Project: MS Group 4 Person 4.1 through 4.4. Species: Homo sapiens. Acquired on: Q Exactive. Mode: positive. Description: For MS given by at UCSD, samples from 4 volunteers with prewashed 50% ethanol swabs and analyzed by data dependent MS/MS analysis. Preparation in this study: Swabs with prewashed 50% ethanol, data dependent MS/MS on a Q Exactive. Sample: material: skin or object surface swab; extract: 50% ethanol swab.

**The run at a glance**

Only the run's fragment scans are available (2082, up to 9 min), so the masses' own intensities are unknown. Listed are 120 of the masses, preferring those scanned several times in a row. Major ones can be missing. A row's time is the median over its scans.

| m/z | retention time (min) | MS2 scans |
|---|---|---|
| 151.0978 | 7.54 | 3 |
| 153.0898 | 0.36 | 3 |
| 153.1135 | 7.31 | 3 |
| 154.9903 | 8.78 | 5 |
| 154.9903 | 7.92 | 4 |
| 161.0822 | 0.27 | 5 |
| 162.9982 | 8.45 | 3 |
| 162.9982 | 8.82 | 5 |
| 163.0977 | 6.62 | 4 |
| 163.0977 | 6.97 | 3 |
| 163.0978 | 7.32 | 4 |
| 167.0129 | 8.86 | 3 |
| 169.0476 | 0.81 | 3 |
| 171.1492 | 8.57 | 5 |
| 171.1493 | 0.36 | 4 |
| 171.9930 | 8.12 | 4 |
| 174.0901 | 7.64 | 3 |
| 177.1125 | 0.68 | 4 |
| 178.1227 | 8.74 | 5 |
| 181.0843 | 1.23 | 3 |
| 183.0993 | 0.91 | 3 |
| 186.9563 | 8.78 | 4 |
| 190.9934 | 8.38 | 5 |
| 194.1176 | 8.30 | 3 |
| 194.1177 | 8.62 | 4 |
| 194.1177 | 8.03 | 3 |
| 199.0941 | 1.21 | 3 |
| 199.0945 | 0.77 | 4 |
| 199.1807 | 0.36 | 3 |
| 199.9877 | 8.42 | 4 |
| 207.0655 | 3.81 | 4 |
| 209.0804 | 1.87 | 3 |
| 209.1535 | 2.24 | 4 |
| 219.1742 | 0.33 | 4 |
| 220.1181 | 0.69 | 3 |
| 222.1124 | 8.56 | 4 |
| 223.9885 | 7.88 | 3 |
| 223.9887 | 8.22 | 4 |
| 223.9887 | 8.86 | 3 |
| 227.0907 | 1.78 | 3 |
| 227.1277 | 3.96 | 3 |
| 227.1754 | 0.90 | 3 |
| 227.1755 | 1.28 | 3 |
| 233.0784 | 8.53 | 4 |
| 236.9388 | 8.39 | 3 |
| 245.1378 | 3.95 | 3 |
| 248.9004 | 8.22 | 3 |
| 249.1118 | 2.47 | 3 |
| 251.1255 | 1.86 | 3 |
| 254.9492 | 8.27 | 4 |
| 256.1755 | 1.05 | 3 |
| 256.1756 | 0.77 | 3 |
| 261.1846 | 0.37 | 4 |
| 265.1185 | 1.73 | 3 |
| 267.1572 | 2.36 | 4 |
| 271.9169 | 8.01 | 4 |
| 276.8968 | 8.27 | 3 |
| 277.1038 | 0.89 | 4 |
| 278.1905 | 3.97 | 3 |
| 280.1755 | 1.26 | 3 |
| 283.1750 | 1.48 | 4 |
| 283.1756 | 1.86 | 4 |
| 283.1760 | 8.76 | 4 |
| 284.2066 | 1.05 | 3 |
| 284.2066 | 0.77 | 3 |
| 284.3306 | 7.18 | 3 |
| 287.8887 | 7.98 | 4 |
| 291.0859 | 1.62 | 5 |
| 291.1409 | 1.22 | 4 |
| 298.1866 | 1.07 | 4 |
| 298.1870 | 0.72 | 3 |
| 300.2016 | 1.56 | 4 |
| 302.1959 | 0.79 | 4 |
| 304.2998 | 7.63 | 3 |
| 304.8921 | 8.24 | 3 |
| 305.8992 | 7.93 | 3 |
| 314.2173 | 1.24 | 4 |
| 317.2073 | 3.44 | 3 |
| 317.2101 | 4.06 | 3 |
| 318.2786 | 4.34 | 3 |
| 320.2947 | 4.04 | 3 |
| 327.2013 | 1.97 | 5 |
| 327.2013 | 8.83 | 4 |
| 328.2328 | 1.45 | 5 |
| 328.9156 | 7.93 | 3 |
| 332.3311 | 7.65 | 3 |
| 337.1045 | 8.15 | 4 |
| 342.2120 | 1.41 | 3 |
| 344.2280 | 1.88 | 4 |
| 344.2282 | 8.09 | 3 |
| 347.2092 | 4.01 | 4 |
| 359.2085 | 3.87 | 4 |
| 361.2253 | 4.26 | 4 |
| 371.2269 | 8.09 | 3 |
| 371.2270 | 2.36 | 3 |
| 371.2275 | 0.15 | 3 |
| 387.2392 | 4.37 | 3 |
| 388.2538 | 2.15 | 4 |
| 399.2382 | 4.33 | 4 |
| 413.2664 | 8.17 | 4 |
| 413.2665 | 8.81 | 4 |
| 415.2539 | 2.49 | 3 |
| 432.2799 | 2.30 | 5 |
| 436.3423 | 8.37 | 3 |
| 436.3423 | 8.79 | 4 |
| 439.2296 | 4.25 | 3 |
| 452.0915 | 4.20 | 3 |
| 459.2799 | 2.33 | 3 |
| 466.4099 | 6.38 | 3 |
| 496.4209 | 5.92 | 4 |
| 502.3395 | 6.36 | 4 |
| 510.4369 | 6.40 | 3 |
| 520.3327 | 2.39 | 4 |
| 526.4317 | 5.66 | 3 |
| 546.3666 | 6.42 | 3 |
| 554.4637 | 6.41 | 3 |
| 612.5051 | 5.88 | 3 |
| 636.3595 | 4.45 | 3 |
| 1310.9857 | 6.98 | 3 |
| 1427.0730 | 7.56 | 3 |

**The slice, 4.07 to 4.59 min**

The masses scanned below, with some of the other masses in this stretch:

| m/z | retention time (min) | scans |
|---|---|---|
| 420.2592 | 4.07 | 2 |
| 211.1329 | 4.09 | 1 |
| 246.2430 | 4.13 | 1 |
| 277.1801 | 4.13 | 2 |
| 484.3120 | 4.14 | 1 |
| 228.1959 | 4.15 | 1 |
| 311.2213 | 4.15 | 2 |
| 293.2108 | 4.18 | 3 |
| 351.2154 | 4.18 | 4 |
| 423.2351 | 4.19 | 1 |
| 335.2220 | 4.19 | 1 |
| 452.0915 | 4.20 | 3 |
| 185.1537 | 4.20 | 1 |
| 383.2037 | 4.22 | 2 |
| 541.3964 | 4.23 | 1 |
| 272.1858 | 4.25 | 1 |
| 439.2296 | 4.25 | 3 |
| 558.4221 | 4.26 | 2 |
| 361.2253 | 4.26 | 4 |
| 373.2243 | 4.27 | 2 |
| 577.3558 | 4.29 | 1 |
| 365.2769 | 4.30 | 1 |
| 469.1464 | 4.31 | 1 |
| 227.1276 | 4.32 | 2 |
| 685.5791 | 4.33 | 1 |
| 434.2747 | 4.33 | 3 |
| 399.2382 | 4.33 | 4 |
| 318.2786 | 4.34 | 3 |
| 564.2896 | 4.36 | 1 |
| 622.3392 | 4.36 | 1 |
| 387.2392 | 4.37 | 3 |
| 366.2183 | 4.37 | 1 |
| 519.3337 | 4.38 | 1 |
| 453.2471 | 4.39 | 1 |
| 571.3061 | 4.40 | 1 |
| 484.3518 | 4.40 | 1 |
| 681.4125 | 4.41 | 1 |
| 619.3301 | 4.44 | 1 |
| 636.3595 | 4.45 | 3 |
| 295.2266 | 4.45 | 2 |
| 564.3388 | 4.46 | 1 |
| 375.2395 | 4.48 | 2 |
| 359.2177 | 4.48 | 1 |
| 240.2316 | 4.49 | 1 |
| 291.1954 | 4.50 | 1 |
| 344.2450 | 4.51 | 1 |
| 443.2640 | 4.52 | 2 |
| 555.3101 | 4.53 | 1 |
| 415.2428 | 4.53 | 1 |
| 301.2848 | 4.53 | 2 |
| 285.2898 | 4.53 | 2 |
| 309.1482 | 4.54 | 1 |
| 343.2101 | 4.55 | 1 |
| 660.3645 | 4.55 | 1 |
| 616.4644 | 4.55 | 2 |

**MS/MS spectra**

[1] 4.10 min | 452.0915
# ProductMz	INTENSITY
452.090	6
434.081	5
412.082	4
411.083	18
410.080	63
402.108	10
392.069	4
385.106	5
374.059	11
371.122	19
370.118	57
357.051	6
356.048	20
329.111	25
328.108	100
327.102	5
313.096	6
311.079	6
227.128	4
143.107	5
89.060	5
[M+H]+ of C22H17N3O6S; a weak lead is CC(=O)Nc1ccc(Nc2cc(S(=O)(=O)O)c(N)c3c2C(=O)c2ccccc2C3=O)cc1 or something close to it. Confidence 0.50. Likely class: Anthracenes.
Ranked candidates for C22H17N3O6S [M+H]+: CC(=O)Nc1ccc(Nc2cc(S(=O)(=O)O)c(N)c3c2C(=O)c2ccccc2C3=O)cc1 18%; CC(=O)Nc1cccc(Nc2cc(S(=O)(=O)O)c(N)c3c2C(=O)c2ccccc2C3=O)c1 14%; none of these 68%
Peaks: m/z 313.096 C20H13N2O2+; m/z 328.108 C20H14N3O2+; m/z 370.118 C22H16N3O3+; m/z 374.059 C20H12N3O3S+; m/z 392.069 C20H14N3O4S+; m/z 402.108 C22H16N3O5+; m/z 410.080 C20H16N3O5S+; m/z 434.081 C22H16N3O5S+; m/z 452.090 C22H18N3O6S+ precursor

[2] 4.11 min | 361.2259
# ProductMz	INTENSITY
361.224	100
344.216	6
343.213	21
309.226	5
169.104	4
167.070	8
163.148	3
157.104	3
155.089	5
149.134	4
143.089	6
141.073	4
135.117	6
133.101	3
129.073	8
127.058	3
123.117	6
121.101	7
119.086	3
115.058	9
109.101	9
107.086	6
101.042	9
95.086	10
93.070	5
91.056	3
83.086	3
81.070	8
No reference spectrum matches. No formula scored well. Low-mass fragments fit 163.148 C12H19+, 135.117 C10H15+, 123.117 C9H15+, 121.101 C9H13+, 119.086 C9H11+, 109.101 C8H13+, 107.086 C8H11+, 95.086 C7H11+, 93.070 C7H9+, 83.086 C6H11+, 81.070 C6H9+.

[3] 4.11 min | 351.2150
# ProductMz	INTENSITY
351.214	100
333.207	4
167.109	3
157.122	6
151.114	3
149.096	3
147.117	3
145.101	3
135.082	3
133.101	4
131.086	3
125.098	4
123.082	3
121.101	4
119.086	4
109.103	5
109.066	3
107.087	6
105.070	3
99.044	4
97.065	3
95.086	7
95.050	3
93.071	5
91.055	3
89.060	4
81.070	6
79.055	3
Ion formula probably C18H32NaO5+.

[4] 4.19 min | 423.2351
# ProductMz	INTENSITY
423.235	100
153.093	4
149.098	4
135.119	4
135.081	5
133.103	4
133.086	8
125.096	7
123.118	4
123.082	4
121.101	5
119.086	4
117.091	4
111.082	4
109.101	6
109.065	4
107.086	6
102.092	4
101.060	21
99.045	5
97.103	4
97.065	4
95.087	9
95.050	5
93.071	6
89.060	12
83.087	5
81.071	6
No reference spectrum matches. No formula scored well. Low-mass fragments fit 135.081 C9H11O+, 125.096 C8H13O+, 121.101 C9H13+, 119.086 C9H11+, 117.091 C6H13O2+, 109.101 C8H13+, 109.065 C7H9O+, 107.086 C8H11+, 102.092 C5H12NO+, 101.060 C5H9O2+, 99.045 C5H7O2+, 97.065 C6H9O+, 95.050 C6H7O+, 89.060 C4H9O2+, 81.071 C6H9+. Possible markers: 89.060 (polyethylene glycol unit).

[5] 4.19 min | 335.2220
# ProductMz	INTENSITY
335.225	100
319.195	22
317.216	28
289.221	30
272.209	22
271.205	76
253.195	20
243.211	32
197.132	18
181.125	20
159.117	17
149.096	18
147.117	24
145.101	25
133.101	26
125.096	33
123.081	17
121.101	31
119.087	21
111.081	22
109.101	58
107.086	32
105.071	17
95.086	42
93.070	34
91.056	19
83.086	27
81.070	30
Ion formula probably C20H31O4+. This scan alone may not settle the call. Confidence 0.88.
Peaks: m/z 81.070 C6H9+; m/z 83.086 C6H11+; m/z 93.070 C7H9+; m/z 95.086 C7H11+; m/z 107.086 C8H11+; m/z 109.101 C8H13+; m/z 111.081 C7H11O+; m/z 121.101 C9H13+; m/z 123.081 C8H11O+; m/z 125.096 C8H13O+; m/z 145.101 C11H13+; m/z 147.117 C11H15+; m/z 149.096 C10H13O+; m/z 159.117 C12H15+; m/z 243.211 C18H27+; m/z 253.195 C19H25+; m/z 271.205 C19H27O+; m/z 335.225 C20H31O4+ precursor

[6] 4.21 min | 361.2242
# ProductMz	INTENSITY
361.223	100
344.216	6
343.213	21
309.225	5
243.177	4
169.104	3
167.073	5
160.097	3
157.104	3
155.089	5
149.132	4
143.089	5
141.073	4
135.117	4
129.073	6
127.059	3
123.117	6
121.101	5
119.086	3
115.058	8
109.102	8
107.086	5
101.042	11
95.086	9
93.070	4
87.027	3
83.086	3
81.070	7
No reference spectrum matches. No formula scored well. Low-mass fragments fit 149.132 C11H17+, 135.117 C10H15+, 123.117 C9H15+, 121.101 C9H13+, 119.086 C9H11+, 109.102 C8H13+, 107.086 C8H11+, 95.086 C7H11+, 93.070 C7H9+, 83.086 C6H11+, 81.070 C6H9+.

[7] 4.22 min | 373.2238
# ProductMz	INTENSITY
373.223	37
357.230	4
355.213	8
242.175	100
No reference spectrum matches. Formula candidates: C20H29N4O3+, score 0.30.

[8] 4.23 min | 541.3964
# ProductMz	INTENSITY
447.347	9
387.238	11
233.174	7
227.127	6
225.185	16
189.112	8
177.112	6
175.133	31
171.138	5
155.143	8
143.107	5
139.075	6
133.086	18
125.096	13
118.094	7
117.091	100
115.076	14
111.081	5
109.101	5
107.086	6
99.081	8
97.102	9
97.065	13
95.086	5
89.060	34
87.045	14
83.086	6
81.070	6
[M+H]+ of C27H56O10; a weak lead is PPG (9), CC(O)COC(C)COC(C)COC(C)COC(C)COC(C)COC(C)COC(C)COC(C)CO or something close to it. Confidence 0.66.
Ranked candidates for C27H56O10 [M+H]+: PPG (9), CC(O)COC(C)COC(C)COC(C)COC(C)COC(C)COC(C)COC(C)COC(C)CO 33%; none of these 67%
Peaks: m/z 81.070 C6H9+; m/z 83.086 C6H11+; m/z 87.045 C4H7O2+; m/z 89.060 C4H9O2+; m/z 95.086 C7H11+; m/z 97.065 C6H9O+; m/z 97.102 C7H13+; m/z 99.081 C6H11O+; m/z 107.086 C8H11+; m/z 109.101 C8H13+; m/z 111.081 C7H11O+; m/z 115.076 C6H11O2+; m/z 117.091 C6H13O2+; m/z 125.096 C8H13O+; m/z 139.075 C8H11O2+; m/z 143.107 C8H15O2+; m/z 155.143 C10H19O+; m/z 171.138 C10H19O2+; m/z 175.133 C9H19O3+; m/z 189.112 C9H17O4+; m/z 225.185 C14H25O2+; m/z 227.127 C12H19O4+; m/z 233.174 C12H25O4+

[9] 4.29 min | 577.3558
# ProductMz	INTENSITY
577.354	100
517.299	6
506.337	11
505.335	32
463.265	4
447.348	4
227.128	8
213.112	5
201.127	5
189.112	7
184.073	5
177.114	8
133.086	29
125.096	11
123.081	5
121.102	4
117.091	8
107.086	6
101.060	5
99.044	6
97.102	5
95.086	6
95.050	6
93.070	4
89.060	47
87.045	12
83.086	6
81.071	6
Ion formula probably C40H46N2Na+. This ion alone may not settle the call.

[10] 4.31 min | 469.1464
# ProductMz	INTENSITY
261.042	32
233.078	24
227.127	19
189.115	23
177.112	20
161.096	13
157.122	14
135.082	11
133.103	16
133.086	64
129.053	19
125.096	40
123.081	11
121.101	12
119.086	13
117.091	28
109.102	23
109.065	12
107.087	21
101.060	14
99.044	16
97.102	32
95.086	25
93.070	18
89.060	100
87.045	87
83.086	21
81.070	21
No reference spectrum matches. No formula scored well. Low-mass fragments fit 157.122 C9H17O2+, 125.096 C8H13O+, 123.081 C8H11O+, 121.101 C9H13+, 119.086 C9H11+, 117.091 C6H13O2+, 109.102 C8H13+, 109.065 C7H9O+, 101.060 C5H9O2+, 99.044 C5H7O2+, 97.102 C7H13+, 95.086 C7H11+, 93.070 C7H9+, 89.060 C4H9O2+, 87.045 C4H7O2+, 83.086 C6H11+, 81.070 C6H9+. Possible markers: 89.060 (polyethylene glycol unit).

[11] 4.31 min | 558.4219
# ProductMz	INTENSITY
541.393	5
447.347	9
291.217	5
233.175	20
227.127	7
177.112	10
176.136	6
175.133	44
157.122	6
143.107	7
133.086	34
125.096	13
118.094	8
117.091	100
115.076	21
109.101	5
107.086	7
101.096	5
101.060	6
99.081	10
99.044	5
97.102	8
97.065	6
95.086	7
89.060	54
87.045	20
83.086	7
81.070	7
Elutes with scan 8, and the two masses fit one molecule, C27H56O10, as [M+H]+ there and [M+NH4]+ here. [M+NH4]+ of C27H56O10, probably PPG (9), CC(O)COC(C)COC(C)COC(C)COC(C)COC(C)COC(C)COC(C)COC(C)CO. This scan alone may not settle the call. Confidence 0.75.
Ranked candidates for C27H56O10 [M+NH4]+: PPG (9), CC(O)COC(C)COC(C)COC(C)COC(C)COC(C)COC(C)COC(C)COC(C)CO 75%; none of these 25%
Peaks: m/z 81.070 C6H9+; m/z 83.086 C6H11+; m/z 87.045 C4H7O2+; m/z 89.060 C4H9O2+ (*COC(C)CO); m/z 95.086 C7H11+; m/z 97.065 C6H9O+; m/z 97.102 C7H13+; m/z 99.044 C5H7O2+; m/z 99.081 C6H11O+; m/z 101.060 C5H9O2+; m/z 101.096 C6H13O+; m/z 107.086 C8H11+; m/z 109.101 C8H13+; m/z 115.076 C6H11O2+; m/z 117.091 C6H13O2+; m/z 125.096 C8H13O+; m/z 143.107 C8H15O2+; m/z 157.122 C9H17O2+; m/z 175.133 C9H19O3+; m/z 227.127 C12H19O4+; m/z 233.175 C12H25O4+; m/z 291.217 C15H31O5+; m/z 541.393 C27H57O10+

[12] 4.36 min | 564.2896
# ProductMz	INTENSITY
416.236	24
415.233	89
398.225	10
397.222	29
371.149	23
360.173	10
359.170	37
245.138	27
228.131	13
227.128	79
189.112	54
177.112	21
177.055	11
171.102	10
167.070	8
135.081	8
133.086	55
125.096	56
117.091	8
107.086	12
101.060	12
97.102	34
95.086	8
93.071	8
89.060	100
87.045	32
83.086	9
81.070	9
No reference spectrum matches. No formula scored well. Low-mass fragments fit 171.102 C9H15O3+, 135.081 C9H11O+, 125.096 C8H13O+, 117.091 C6H13O2+, 107.086 C8H11+, 101.060 C5H9O2+, 97.102 C7H13+, 95.086 C7H11+, 93.071 C7H9+, 89.060 C4H9O2+, 87.045 C4H7O2+, 83.086 C6H11+, 81.070 C6H9+. Possible markers: 89.060 (polyethylene glycol unit).

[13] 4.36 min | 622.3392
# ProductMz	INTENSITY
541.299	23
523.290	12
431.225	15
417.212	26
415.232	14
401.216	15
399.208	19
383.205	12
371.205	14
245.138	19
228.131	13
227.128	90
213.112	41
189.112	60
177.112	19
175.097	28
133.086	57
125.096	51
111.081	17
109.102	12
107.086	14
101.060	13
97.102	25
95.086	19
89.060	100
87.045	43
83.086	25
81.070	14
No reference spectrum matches. No formula scored well. Low-mass fragments fit 125.096 C8H13O+, 111.081 C7H11O+, 109.102 C8H13+, 107.086 C8H11+, 101.060 C5H9O2+, 97.102 C7H13+, 95.086 C7H11+, 89.060 C4H9O2+, 87.045 C4H7O2+, 83.086 C6H11+, 81.070 C6H9+. Possible markers: 89.060 (polyethylene glycol unit).

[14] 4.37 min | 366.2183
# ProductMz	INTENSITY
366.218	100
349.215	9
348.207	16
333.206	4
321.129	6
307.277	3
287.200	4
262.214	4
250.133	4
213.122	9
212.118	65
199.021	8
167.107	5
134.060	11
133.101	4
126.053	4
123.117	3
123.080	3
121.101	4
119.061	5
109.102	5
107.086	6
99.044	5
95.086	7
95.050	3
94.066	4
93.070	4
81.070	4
Ion formula probably C22H28N3O2+. Confidence 0.64.
Peaks: m/z 81.070 C6H9+; m/z 93.070 C7H9+; m/z 94.066 C6H8N+; m/z 95.050 C6H7O+; m/z 95.086 C7H11+; m/z 99.044 C5H7O2+; m/z 107.086 C8H11+; m/z 109.102 C8H13+; m/z 119.061 C7H7N2+; m/z 121.101 C9H13+; m/z 123.080 C8H11O+; m/z 123.117 C9H15+; m/z 134.060 C8H8NO+; m/z 167.107 C10H15O2+; m/z 212.118 C13H14N3+; m/z 250.133 C16H16N3+; m/z 348.207 C22H26N3O+; m/z 349.215 C22H27N3O+•; m/z 366.218 C22H28N3O2+ precursor

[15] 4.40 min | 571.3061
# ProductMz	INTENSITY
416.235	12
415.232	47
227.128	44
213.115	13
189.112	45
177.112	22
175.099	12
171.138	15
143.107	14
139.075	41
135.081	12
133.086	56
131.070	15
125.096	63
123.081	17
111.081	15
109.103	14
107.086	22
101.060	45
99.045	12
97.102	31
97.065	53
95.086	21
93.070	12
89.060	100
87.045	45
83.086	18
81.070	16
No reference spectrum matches. No formula scored well. Low-mass fragments fit 135.081 C9H11O+, 131.070 C6H11O3+, 125.096 C8H13O+, 123.081 C8H11O+, 111.081 C7H11O+, 107.086 C8H11+, 101.060 C5H9O2+, 99.045 C5H7O2+, 97.102 C7H13+, 97.065 C6H9O+, 95.086 C7H11+, 93.070 C7H9+, 89.060 C4H9O2+, 87.045 C4H7O2+, 83.086 C6H11+, 81.070 C6H9+. Possible markers: 89.060 (polyethylene glycol unit).

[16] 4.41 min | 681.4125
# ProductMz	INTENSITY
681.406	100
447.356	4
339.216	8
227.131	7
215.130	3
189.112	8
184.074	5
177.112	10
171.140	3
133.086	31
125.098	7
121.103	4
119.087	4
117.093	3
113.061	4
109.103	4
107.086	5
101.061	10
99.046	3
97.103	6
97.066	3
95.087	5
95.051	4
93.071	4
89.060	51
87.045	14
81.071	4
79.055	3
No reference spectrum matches. No formula scored well. Low-mass fragments fit 107.086 C8H11+, 89.060 C4H9O2+, 87.045 C4H7O2+. Possible markers: 89.060 (polyethylene glycol unit).

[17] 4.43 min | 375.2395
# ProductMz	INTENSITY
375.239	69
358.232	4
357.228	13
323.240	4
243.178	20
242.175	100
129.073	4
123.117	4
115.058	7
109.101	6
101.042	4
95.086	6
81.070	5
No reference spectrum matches. Formula candidates: C20H31N4O3+, score 0.17. Precursor loses H2O to 357.228. Low-mass fragments fit 109.101 C8H13+, 95.086 C7H11+, 81.070 C6H9+.

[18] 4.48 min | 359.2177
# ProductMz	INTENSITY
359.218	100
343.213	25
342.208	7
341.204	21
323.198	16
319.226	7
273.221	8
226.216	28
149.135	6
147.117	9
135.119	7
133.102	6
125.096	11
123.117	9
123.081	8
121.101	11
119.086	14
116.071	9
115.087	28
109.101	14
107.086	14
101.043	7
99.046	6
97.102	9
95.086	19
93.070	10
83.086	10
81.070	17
Composition C20H32NaO4+; not identified further. This scan alone may not settle the call.

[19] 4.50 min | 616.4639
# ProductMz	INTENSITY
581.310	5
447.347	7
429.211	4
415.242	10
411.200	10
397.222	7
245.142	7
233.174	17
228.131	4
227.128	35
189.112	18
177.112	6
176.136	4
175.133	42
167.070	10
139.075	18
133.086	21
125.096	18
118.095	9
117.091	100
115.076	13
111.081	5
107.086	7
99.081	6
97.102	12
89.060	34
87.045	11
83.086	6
[M+NH4]+ of C30H62O11; probably PPG (10), CC(O)COC(C)COC(C)COC(C)COC(C)COC(C)COC(C)COC(C)COC(C)COC(C)CO or a near isomer. Confidence 0.77. Likely class: Organooxygen compounds. This scan alone may not settle the call.
Ranked candidates for C30H62O11 [M+NH4]+: PPG (10), CC(O)COC(C)COC(C)COC(C)COC(C)COC(C)COC(C)COC(C)COC(C)COC(C)CO 38%; CC(O)COC(C)COC(C)COC(C)COC(C)COCC(C)OCC(C)OCC(C)OCC(C)OCC(C)O 4%; none of these 58%
Peaks: m/z 83.086 C6H11+; m/z 87.045 C4H7O2+; m/z 89.060 C4H9O2+; m/z 97.102 C7H13+; m/z 99.081 C6H11O+; m/z 107.086 C8H11+; m/z 111.081 C7H11O+; m/z 115.076 C6H11O2+; m/z 117.091 C6H13O2+; m/z 125.096 C8H13O+; m/z 139.075 C8H11O2+; m/z 167.070 C9H11O3+; m/z 175.133 C9H19O3+; m/z 189.112 C9H17O4+; m/z 227.128 C12H19O4+; m/z 233.174 C12H25O4+

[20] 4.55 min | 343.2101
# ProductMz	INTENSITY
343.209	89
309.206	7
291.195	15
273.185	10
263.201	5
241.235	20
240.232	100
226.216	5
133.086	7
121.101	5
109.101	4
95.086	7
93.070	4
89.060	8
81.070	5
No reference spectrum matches. No formula scored well. Low-mass fragments fit 121.101 C9H13+, 95.086 C7H11+, 89.060 C4H9O2+, 81.070 C6H9+.

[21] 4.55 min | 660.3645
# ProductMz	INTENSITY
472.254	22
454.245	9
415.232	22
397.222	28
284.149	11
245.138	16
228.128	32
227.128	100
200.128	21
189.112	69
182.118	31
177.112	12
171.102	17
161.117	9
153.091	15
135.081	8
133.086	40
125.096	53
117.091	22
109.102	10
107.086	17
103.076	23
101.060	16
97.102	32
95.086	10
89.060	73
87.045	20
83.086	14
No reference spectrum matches. No formula scored well. Low-mass fragments fit 135.081 C9H11O+, 125.096 C8H13O+, 117.091 C6H13O2+, 109.102 C8H13+, 107.086 C8H11+, 103.076 C5H11O2+, 101.060 C5H9O2+, 97.102 C7H13+, 95.086 C7H11+, 89.060 C4H9O2+, 87.045 C4H7O2+, 83.086 C6H11+. Possible markers: 89.060 (polyethylene glycol unit).

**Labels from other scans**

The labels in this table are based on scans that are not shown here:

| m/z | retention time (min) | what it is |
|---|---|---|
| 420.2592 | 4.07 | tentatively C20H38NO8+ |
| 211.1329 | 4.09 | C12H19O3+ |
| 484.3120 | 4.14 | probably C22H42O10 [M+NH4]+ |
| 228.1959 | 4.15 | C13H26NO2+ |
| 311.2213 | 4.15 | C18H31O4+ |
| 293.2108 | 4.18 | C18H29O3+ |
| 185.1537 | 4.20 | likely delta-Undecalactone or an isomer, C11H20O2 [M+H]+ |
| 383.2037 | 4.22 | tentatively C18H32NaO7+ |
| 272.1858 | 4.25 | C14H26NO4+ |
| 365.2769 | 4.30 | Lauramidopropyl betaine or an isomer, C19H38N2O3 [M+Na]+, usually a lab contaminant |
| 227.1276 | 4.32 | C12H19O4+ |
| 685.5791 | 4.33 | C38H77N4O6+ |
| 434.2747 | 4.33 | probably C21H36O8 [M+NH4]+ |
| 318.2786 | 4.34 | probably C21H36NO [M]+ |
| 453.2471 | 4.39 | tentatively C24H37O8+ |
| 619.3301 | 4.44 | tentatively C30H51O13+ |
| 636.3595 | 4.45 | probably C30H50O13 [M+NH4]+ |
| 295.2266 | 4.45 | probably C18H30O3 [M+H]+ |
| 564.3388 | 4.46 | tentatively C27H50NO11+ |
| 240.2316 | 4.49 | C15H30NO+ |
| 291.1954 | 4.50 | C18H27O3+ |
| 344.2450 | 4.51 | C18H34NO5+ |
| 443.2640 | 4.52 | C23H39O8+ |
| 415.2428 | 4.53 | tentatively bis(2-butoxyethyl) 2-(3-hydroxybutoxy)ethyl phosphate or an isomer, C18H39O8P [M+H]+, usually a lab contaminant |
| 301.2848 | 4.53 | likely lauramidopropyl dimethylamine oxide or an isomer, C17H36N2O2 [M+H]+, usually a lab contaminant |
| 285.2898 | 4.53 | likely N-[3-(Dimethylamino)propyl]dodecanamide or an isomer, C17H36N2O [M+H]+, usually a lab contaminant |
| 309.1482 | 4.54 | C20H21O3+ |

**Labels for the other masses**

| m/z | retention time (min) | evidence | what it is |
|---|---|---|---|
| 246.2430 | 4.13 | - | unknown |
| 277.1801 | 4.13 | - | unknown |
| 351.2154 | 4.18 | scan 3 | tentatively C18H32NaO5+ |
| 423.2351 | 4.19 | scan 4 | unknown |
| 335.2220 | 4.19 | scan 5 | tentatively C20H31O4+ |
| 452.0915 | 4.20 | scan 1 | tentatively CC(=O)Nc1ccc(Nc2cc(S(=O)(=O)O)c(N)c3c2C(=O)c2ccccc2C3=O)cc1 or an isomer, C22H17N3O6S [M+H]+ |
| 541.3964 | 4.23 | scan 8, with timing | probably [M+H]+ of the molecule that gives 558.4221 (likely PPG (9)), usually a lab contaminant |
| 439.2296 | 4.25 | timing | probably [M+Na]+ of the molecule that gives 434.2747 (C21H36O8) |
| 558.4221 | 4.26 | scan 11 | likely PPG (9), C27H56O10 [M+NH4]+, usually a lab contaminant |
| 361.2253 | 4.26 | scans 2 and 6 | unknown |
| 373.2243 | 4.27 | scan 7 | unknown |
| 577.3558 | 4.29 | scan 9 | tentatively C40H46N2Na+ |
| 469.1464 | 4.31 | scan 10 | unknown |
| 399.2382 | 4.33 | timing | probably [M+H-H2O]+ of the molecule that gives 434.2747 (C21H36O8) |
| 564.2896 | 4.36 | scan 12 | unknown |
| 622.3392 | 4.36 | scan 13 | unknown |
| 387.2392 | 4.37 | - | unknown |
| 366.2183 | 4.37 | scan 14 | tentatively C22H28N3O2+ |
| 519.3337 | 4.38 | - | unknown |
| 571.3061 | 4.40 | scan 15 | unknown |
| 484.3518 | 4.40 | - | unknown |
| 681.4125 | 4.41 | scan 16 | unknown |
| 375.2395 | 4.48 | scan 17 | unknown |
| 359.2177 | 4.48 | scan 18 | probably C20H32NaO4+ |
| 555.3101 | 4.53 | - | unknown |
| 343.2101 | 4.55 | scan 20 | unknown |
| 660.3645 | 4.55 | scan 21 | unknown |
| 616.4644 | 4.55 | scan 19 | likely PPG (10) or an isomer, C30H62O11 [M+NH4]+, usually a lab contaminant |

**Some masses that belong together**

- At 4.26 min, 2 masses probably come from one molecule, likely PPG (9) (C27H56O10), usually a lab contaminant: 558.4221 [M+NH4]+ and 541.3964 [M+H]+.
- At 4.33 min, 3 masses probably come from one molecule, C21H36O8: 434.2747 [M+NH4]+, 439.2296 [M+Na]+ and 399.2382 [M+H-H2O]+.